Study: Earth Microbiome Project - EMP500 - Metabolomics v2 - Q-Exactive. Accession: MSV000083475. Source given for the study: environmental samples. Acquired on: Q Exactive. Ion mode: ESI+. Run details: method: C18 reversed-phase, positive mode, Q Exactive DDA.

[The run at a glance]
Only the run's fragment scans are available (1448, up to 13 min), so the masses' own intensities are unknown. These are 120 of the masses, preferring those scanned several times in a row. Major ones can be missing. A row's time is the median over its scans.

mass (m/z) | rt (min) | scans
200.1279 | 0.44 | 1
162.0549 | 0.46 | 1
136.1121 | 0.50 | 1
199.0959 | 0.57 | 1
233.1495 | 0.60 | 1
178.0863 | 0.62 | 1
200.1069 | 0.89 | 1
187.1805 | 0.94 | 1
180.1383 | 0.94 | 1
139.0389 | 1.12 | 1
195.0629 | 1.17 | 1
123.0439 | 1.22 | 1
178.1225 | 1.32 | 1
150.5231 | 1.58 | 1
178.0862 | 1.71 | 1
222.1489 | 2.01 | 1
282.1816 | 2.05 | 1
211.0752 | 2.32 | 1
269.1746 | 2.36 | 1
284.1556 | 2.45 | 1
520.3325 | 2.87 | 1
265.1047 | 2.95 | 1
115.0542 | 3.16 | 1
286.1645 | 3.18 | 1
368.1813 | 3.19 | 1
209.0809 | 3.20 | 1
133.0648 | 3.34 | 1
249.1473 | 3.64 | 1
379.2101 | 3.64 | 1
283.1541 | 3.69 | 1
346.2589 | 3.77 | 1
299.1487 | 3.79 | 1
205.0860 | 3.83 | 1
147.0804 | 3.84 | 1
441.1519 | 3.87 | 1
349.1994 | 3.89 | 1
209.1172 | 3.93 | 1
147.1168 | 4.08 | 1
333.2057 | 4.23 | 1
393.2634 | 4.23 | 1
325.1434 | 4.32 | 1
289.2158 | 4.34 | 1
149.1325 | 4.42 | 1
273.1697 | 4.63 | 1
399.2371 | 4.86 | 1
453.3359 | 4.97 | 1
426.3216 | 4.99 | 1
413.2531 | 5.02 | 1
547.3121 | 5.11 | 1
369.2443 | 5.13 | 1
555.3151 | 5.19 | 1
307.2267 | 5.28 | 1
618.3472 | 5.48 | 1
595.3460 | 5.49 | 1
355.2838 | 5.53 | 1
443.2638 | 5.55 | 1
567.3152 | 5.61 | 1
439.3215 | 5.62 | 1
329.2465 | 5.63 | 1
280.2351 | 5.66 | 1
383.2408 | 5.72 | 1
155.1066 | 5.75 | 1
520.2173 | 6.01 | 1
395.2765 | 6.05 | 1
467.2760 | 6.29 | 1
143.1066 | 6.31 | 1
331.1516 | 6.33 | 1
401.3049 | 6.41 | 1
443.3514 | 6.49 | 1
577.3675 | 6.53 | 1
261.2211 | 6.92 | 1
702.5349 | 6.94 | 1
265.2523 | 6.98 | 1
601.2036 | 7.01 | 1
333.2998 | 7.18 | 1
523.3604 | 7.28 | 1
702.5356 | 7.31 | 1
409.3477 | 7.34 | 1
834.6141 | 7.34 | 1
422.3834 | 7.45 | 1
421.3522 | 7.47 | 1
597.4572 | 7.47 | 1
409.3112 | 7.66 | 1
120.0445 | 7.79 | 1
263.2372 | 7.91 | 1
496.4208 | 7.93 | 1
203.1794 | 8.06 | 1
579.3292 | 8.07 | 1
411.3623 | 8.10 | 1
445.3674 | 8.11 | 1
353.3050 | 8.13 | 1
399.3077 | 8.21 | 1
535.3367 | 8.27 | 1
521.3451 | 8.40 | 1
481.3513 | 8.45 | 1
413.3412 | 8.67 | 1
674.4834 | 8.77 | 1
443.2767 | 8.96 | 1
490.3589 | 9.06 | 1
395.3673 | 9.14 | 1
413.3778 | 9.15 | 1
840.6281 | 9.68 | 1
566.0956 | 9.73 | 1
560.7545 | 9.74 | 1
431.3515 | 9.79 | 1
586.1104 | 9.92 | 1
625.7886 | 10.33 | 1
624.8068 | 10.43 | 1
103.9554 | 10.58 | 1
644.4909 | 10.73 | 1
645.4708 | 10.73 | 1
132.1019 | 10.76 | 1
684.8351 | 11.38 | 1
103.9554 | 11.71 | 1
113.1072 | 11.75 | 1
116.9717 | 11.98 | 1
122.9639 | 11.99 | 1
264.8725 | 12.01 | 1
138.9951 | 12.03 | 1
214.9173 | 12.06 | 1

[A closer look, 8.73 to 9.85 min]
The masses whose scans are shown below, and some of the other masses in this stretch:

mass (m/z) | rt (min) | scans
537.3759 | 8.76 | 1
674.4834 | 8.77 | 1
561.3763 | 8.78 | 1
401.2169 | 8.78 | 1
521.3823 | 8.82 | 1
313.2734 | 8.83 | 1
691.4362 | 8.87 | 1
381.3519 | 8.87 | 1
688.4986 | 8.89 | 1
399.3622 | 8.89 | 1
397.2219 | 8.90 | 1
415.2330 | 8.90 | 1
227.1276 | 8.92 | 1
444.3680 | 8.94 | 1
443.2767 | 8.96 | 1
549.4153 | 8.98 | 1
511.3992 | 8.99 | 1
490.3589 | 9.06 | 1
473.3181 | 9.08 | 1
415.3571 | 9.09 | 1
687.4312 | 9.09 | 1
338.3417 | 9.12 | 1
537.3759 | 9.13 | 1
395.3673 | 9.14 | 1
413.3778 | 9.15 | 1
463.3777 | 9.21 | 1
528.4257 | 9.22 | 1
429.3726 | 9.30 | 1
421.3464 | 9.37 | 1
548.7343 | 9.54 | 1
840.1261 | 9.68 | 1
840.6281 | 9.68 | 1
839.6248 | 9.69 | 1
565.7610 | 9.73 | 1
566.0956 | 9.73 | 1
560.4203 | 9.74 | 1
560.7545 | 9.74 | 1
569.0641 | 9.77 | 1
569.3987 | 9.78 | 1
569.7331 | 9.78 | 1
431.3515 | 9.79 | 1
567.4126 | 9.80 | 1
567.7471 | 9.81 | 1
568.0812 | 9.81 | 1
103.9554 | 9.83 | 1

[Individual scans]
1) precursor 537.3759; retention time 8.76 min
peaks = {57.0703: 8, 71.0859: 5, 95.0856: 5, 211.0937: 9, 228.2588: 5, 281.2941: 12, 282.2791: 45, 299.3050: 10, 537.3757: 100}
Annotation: Small ions: 95.0856 C7H11+, 71.0859 C5H11+, 57.0703 C4H9+.

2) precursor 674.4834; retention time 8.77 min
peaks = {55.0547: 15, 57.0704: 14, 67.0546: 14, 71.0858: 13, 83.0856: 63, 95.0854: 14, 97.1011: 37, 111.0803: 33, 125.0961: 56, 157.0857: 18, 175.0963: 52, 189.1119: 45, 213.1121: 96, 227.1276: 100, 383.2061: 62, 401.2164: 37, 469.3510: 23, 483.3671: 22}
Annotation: Ion formula probably C36H68NO10+.
Annotated peaks:
483.3671: C28H51O6+ loss of C8H17NO4
469.3510: C27H49O6+
401.2164: C20H33O8+
227.1276: C12H19O4+
213.1121: C11H17O4+
189.1119: C9H17O4+
175.0963: C8H15O4+
157.0857: C8H13O3+
125.0961: C8H13O+
111.0803: C7H11O+
97.1011: C7H13+
95.0854: C7H11+
83.0856: C6H11+
71.0858: C5H11+
67.0546: C5H7+
57.0704: C4H9+
55.0547: C4H7+

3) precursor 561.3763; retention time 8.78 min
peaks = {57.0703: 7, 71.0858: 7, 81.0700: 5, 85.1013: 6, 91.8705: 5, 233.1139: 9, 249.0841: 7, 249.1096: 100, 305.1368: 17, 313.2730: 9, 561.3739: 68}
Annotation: Ion formula probably C31H54NaO7+. Confidence 0.69.
Annotated peaks:
561.3739: C31H54NaO7+ (precursor)
313.2730: C19H37O3+
305.1368: C15H22NaO5+
249.1096: C12H18NaO4+
233.1139: C12H18NaO3+
85.1013: C6H13+
81.0700: C6H9+
71.0858: C5H11+
57.0703: C4H9+

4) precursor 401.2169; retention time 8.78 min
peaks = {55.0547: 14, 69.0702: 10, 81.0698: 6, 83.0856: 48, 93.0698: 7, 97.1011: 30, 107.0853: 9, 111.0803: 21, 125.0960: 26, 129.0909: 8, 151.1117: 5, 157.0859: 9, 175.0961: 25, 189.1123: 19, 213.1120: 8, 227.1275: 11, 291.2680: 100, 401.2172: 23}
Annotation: Ion formula probably C20H33O8+. Confidence 0.60.
Annotated peaks:
401.2172: C20H33O8+ (precursor)
227.1275: C12H19O4+ loss of C8H14O4
213.1120: C11H17O4+ loss of C9H16O4
189.1123: C9H17O4+
175.0961: C8H15O4+
157.0859: C8H13O3+
151.1117: C10H15O+
129.0909: C7H13O2+
125.0960: C8H13O+
111.0803: C7H11O+
107.0853: C8H11+
97.1011: C7H13+
93.0698: C7H9+
83.0856: C6H11+
81.0698: C6H9+
69.0702: C5H9+
55.0547: C4H7+

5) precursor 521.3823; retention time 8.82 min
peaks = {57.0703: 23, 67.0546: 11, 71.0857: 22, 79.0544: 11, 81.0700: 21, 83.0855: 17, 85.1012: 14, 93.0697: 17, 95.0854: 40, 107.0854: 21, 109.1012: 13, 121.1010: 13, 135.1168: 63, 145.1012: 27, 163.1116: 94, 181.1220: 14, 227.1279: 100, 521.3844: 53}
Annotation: Ion formula probably C31H53O6+. Confidence 0.81.
Annotated peaks:
521.3844: C31H53O6+ (precursor)
227.1279: C12H19O4+
181.1220: C11H17O2+
163.1116: C11H15O+
145.1012: C11H13+
135.1168: C10H15+
109.1012: C8H13+
107.0854: C8H11+
95.0854: C7H11+
93.0697: C7H9+
85.1012: C6H13+
83.0855: C6H11+
81.0700: C6H9+
79.0544: C6H7+
71.0857: C5H11+
67.0546: C5H7+
57.0703: C4H9+

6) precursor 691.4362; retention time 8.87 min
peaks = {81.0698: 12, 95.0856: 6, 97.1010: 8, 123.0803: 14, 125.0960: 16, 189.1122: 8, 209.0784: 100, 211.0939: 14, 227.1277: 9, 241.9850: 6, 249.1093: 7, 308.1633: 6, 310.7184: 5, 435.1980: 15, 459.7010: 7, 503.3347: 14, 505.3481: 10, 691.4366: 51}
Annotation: Small ions: 125.0960 C8H13O+, 123.0803 C8H11O+, 97.1010 C7H13+, 95.0856 C7H11+, 81.0698 C6H9+.

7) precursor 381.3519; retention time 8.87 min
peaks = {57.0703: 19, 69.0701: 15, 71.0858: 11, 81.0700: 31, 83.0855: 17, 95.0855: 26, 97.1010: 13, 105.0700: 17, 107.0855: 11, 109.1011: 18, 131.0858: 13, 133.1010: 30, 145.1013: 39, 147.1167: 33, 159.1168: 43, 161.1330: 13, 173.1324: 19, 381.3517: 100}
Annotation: Ion C28H45+, likely [M+H-2H2O]+ of C28H48O2; structure open. Confidence 0.83.
Annotated peaks:
381.3517: C28H45+ (precursor)
173.1324: C13H17+
161.1330: C12H17+
159.1168: C12H15+
147.1167: C11H15+
145.1013: C11H13+
133.1010: C10H13+
131.0858: C10H11+
109.1011: C8H13+
107.0855: C8H11+
105.0700: C8H9+
97.1010: C7H13+
95.0855: C7H11+
83.0855: C6H11+
81.0700: C6H9+
71.0858: C5H11+
69.0701: C5H9+
57.0703: C4H9+

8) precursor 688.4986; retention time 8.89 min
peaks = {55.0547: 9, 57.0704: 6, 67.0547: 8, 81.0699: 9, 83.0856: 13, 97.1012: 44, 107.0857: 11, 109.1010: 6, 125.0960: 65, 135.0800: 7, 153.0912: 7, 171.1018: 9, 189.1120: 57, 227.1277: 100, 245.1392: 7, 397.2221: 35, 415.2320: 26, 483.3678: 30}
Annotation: Ion formula probably C37H70NO10+.
Annotated peaks:
483.3678: C28H51O6+
415.2320: C21H35O8+
245.1392: C12H21O5+
227.1277: C12H19O4+
189.1120: C9H17O4+
171.1018: C9H15O3+
153.0912: C9H13O2+
135.0800: C9H11O+
125.0960: C8H13O+
109.1010: C8H13+
107.0857: C8H11+
97.1012: C7H13+
83.0856: C6H11+
81.0699: C6H9+
67.0547: C5H7+
57.0704: C4H9+
55.0547: C4H7+

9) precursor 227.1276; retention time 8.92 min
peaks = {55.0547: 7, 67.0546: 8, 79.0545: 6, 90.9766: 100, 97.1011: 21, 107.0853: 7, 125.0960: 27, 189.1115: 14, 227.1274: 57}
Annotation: Composition C12H19O4+; not identified further.

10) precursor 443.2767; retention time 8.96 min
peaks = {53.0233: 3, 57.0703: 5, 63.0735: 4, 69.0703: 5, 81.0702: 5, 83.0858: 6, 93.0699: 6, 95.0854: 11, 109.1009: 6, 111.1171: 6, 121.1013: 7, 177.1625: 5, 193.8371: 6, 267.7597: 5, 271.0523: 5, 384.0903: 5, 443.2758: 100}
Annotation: Ion formula probably C25H40NaO5+. This ion alone may not settle the call. Confidence 0.84.
Annotated peaks:
443.2758: C25H40NaO5+ (precursor)
111.1171: C8H15+
109.1009: C8H13+
95.0854: C7H11+
93.0699: C7H9+
83.0858: C6H11+
81.0702: C6H9+
69.0703: C5H9+
57.0703: C4H9+

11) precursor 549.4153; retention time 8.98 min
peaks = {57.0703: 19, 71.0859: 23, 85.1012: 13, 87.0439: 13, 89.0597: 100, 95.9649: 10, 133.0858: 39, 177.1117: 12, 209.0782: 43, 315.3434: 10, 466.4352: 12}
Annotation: Ion formula probably C33H57O6+. This ion alone may not settle the call. Confidence 0.79.
Annotated peaks:
87.0439: C4H7O2+
85.1012: C6H13+
71.0859: C5H11+
57.0703: C4H9+

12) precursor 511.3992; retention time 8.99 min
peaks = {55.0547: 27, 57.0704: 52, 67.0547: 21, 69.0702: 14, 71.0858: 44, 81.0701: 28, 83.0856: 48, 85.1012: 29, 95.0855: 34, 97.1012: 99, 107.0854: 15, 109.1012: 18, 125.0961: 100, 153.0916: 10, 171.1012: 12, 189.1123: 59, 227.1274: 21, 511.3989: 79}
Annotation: Ion formula probably C30H55O6+. Confidence 0.81.
Annotated peaks:
511.3989: C30H55O6+ (precursor)
227.1274: C12H19O4+
189.1123: C9H17O4+
171.1012: C9H15O3+
153.0916: C9H13O2+
125.0961: C8H13O+
109.1012: C8H13+
107.0854: C8H11+
97.1012: C7H13+
95.0855: C7H11+
85.1012: C6H13+
83.0856: C6H11+
81.0701: C6H9+
71.0858: C5H11+
69.0702: C5H9+
67.0547: C5H7+
57.0704: C4H9+
55.0547: C4H7+

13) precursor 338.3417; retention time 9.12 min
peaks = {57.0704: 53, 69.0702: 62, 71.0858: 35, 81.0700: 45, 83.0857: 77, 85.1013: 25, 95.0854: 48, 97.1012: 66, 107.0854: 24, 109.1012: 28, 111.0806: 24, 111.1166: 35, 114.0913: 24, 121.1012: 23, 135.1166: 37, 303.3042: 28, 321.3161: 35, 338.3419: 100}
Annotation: Ion C22H44NO+, likely [M+H]+ of C22H43NO; structure open. Confidence 0.95.
Annotated peaks:
338.3419: C22H44NO+ (precursor)
303.3042: C22H39+ loss of H2O + NH3
135.1166: C10H15+
114.0913: C6H12NO+
111.1166: C8H15+
111.0806: C7H11O+
109.1012: C8H13+
107.0854: C8H11+
97.1012: C7H13+
95.0854: C7H11+
85.1013: C6H13+
83.0857: C6H11+
81.0700: C6H9+
71.0858: C5H11+
69.0702: C5H9+
57.0704: C4H9+

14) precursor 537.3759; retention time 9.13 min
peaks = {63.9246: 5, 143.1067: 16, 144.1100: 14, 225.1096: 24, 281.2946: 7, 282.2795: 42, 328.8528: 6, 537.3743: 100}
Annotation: Small ions: 143.1067 C8H15O2+.

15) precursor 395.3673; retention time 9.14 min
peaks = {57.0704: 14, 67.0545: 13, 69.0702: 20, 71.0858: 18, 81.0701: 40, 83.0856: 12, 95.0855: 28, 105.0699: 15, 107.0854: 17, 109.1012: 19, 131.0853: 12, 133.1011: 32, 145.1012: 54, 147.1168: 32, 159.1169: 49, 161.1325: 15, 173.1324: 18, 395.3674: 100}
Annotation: Ion C29H47+, likely [M+H-2H2O]+ of C29H50O2; structure open. Confidence 0.86.
Annotated peaks:
395.3674: C29H47+ (precursor)
173.1324: C13H17+
161.1325: C12H17+
159.1169: C12H15+
147.1168: C11H15+
145.1012: C11H13+
133.1011: C10H13+
131.0853: C10H11+
109.1012: C8H13+
107.0854: C8H11+
105.0699: C8H9+
95.0855: C7H11+
83.0856: C6H11+
81.0701: C6H9+
71.0858: C5H11+
69.0702: C5H9+
67.0545: C5H7+
57.0704: C4H9+

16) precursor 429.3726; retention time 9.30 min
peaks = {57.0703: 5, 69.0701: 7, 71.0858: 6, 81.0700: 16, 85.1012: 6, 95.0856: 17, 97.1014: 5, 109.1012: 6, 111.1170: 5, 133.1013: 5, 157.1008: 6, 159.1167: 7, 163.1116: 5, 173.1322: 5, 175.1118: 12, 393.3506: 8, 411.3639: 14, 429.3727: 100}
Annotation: [M+H]+ of C29H48O2; a weak lead is CCC(CCC(C)C1CCC2C3C(=O)C=C4CC(O)CCC4(C)C3CCC12C)C(C)C or something close to it. Confidence 0.51. Likely class: Steroids and steroid derivatives.
Chance of each structure for C29H48O2 [M+H]+:
CCC(CCC(C)C1CCC2C3C(=O)C=C4CC(O)CCC4(C)C3CCC12C)C(C)C: 0.39
Stigmastane-3,6-dione, CCC(CCC(C)C1CCC2C3CC(=O)C4CC(=O)CCC4(C)C3CCC12C)C(C)C: 0.08
CCC(CCC(C)C1CCC2C3C(C=O)=C4CC(O)CCC4(C)C3CCC12C)C(C)C: 0.04
CCC(CCC(C)C1CCC2C3C(=O)C(=O)C4CCCCC4(C)C3CCC12C)C(C)C: 0.03
other: 0.46
Annotated peaks:
429.3727: C29H49O2+ (precursor)
393.3506: C29H45+ loss of 2 H2O
175.1118: C12H15O+
173.1322: C13H17+
163.1116: C11H15O+
159.1167: C12H15+
157.1008: C12H13+
133.1013: C10H13+
111.1170: C8H15+
109.1012: C8H13+
97.1014: C7H13+
95.0856: C7H11+
85.1012: C6H13+
81.0700: C6H9+
71.0858: C5H11+
69.0701: C5H9+
57.0703: C4H9+

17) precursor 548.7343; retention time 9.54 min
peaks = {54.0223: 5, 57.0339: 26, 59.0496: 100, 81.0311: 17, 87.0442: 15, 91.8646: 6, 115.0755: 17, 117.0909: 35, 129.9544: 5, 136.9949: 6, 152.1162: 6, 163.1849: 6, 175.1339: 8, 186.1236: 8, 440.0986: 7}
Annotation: Small ions: 117.0909 C6H13O2+, 115.0755 C6H11O2+, 87.0442 C4H7O2+, 59.0496 C3H7O+, 57.0339 C3H5O+.

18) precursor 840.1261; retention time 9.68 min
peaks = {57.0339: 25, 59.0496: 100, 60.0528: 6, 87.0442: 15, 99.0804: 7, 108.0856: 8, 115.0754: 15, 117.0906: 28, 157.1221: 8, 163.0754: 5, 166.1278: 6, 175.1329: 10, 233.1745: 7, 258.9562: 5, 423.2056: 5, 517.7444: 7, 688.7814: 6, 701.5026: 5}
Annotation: Small ions: 157.1221 C9H17O2+, 117.0906 C6H13O2+, 115.0754 C6H11O2+, 99.0804 C6H11O+, 87.0442 C4H7O2+, 57.0339 C3H5O+.

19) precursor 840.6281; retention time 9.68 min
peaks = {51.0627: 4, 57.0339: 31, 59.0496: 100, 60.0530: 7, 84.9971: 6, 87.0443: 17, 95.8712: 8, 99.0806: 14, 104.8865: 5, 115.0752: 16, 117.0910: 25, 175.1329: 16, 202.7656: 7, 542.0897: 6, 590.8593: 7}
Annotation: Small ions: 117.0910 C6H13O2+, 115.0752 C6H11O2+, 99.0806 C6H11O+, 87.0443 C4H7O2+, 59.0496 C3H7O+, 57.0339 C3H5O+.

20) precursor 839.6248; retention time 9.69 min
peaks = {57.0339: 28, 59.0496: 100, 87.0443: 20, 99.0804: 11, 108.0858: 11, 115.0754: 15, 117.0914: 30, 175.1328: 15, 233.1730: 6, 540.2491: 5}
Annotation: Small ions: 117.0914 C6H13O2+, 115.0754 C6H11O2+, 99.0804 C6H11O+, 87.0443 C4H7O2+, 57.0339 C3H5O+.

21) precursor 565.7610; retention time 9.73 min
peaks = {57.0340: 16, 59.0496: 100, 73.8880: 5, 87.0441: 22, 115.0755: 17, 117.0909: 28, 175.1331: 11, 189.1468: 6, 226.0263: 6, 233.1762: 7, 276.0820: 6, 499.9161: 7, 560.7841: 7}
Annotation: Small ions: 117.0909 C6H13O2+, 115.0755 C6H11O2+, 87.0441 C4H7O2+, 59.0496 C3H7O+, 57.0340 C3H5O+.

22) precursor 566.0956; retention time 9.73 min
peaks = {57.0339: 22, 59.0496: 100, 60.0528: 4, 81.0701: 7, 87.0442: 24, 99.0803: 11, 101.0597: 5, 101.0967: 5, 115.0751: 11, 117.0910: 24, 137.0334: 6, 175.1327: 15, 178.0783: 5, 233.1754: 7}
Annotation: Small ions: 117.0910 C6H13O2+, 115.0751 C6H11O2+, 99.0803 C6H11O+, 87.0442 C4H7O2+, 81.0701 C6H9+, 57.0339 C3H5O+.

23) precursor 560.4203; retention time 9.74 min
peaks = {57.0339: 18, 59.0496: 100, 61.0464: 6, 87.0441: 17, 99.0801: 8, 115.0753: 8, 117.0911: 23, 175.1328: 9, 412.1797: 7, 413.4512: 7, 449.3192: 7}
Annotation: Small ions: 117.0911 C6H13O2+, 115.0753 C6H11O2+, 99.0801 C6H11O+, 87.0441 C4H7O2+, 59.0496 C3H7O+, 57.0339 C3H5O+.

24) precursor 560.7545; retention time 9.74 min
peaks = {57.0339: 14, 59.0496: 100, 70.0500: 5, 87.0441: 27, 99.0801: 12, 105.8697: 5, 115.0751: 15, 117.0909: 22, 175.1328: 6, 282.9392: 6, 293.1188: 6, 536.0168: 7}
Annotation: Small ions: 117.0909 C6H13O2+, 115.0751 C6H11O2+, 99.0801 C6H11O+, 87.0441 C4H7O2+, 59.0496 C3H7O+, 57.0339 C3H5O+.

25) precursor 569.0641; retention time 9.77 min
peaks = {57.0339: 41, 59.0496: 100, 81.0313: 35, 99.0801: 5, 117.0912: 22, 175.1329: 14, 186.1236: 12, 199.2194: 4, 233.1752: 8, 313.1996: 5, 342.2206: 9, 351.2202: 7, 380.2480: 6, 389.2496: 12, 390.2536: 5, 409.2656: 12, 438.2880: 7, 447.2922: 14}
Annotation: Small ions: 117.0912 C6H13O2+, 99.0801 C6H11O+, 59.0496 C3H7O+, 57.0339 C3H5O+.

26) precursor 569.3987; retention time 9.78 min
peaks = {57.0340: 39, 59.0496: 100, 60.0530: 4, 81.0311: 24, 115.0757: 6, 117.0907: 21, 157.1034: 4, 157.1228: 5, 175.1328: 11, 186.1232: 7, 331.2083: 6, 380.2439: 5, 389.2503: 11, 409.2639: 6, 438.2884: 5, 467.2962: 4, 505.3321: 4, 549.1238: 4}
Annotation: Small ions: 117.0907 C6H13O2+, 115.0757 C6H11O2+.

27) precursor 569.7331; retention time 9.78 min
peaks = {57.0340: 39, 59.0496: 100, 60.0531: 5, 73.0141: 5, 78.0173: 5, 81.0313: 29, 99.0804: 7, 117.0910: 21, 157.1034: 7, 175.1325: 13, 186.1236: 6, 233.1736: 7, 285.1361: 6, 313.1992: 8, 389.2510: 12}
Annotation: Small ions: 117.0910 C6H13O2+, 99.0804 C6H11O+, 59.0496 C3H7O+.

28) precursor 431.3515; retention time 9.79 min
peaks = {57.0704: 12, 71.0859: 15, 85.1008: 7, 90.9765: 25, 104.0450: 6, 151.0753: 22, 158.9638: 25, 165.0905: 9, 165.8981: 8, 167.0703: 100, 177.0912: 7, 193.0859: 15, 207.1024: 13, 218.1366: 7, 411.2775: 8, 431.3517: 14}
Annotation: Ion formula probably C28H47O3+. Confidence 0.68.
Chance of each structure for C28H46O3 [M+H]+:
CC(=CCC1=C(O)C(C)=C(C)C(=O)C1=O)CCCC(C)CCCC(C)CCCC(C)C: 0.28
CC1=C(C)C2=C(CCC(C)(CCCC(C)CCCC(C)CCCC(C)C)O2)C(=O)C1=O: 0.16
COC1=C(CC=C(C)CCCC(C)CCCC(C)CCCC(C)C)C(=O)C(C)=CC1=O: 0.04
other: 0.52
Annotated peaks:
431.3517: C28H47O3+ (precursor)
207.1024: C12H15O3+
193.0859: C11H13O3+
177.0912: C11H13O2+
167.0703: C9H11O3+
165.0905: C10H13O2+
151.0753: C9H11O2+
85.1008: C6H13+
71.0859: C5H11+
57.0704: C4H9+

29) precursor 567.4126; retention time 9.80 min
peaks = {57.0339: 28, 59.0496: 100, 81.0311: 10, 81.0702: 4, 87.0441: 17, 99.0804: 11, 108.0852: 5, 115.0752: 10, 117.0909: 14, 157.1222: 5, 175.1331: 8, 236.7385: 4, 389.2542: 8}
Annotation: Small ions: 117.0909 C6H13O2+, 115.0752 C6H11O2+, 99.0804 C6H11O+, 87.0441 C4H7O2+, 59.0496 C3H7O+, 57.0339 C3H5O+.

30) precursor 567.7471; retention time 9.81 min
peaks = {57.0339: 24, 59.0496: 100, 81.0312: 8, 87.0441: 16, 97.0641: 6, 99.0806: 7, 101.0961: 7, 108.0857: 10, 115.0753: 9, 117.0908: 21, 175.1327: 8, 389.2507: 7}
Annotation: Small ions: 117.0908 C6H13O2+, 115.0753 C6H11O2+, 101.0961 C6H13O+, 99.0806 C6H11O+, 87.0441 C4H7O2+, 59.0496 C3H7O+, 57.0339 C3H5O+.

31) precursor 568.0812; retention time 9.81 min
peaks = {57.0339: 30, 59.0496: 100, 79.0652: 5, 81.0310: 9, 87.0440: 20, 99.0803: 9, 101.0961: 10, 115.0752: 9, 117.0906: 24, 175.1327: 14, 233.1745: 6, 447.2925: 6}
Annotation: Small ions: 117.0906 C6H13O2+, 115.0752 C6H11O2+, 101.0961 C6H13O+, 99.0803 C6H11O+, 87.0440 C4H7O2+, 59.0496 C3H7O+, 57.0339 C3H5O+. Ranked ion formulas (unconfirmed): C16H26NO19S+ 0.10.

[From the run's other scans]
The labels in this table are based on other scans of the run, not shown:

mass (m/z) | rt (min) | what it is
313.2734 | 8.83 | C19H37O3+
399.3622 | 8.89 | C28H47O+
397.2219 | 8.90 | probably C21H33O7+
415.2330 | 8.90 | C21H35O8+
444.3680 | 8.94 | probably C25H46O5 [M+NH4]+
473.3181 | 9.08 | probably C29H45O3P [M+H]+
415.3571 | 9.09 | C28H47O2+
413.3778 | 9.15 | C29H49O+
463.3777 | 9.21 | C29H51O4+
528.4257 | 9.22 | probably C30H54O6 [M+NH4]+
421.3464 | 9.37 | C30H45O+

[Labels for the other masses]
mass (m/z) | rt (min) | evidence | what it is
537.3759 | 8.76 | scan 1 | no label
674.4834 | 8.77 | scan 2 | tentatively C36H68NO10+
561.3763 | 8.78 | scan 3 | tentatively C31H54NaO7+
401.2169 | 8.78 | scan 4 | tentatively C20H33O8+
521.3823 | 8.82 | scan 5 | tentatively C31H53O6+
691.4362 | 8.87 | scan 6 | no label
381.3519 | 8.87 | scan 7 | probably C28H48O2 [M+H-2H2O]+
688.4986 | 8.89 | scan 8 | tentatively C37H70NO10+
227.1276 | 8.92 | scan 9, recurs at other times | probably C12H19O4+ (perhaps background, or a peak's tail)
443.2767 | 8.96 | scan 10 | tentatively C25H40NaO5+
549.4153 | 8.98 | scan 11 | tentatively C33H57O6+
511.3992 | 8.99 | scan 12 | tentatively C30H55O6+
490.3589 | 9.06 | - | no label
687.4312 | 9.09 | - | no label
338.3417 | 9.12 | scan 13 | probably C22H43NO [M+H]+
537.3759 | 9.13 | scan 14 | no label
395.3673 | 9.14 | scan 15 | probably C29H50O2 [M+H-2H2O]+
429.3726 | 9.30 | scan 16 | tentatively CCC(CCC(C)C1CCC2C3C(=O)C=C4CC(O)CCC4(C)C3CCC12C)C(C)C or an isomer, C29H48O2 [M+H]+
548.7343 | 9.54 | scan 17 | no label
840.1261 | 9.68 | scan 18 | no label
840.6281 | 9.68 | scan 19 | no label
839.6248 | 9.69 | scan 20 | no label
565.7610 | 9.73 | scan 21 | no label
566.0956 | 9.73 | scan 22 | no label
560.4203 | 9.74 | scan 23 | no label
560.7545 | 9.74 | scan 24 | no label
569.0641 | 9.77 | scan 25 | no label
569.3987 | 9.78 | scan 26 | no label
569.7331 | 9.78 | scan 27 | no label
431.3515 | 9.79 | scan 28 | tentatively C28H47O3+
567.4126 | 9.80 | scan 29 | no label
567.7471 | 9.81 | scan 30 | no label
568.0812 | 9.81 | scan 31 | no label
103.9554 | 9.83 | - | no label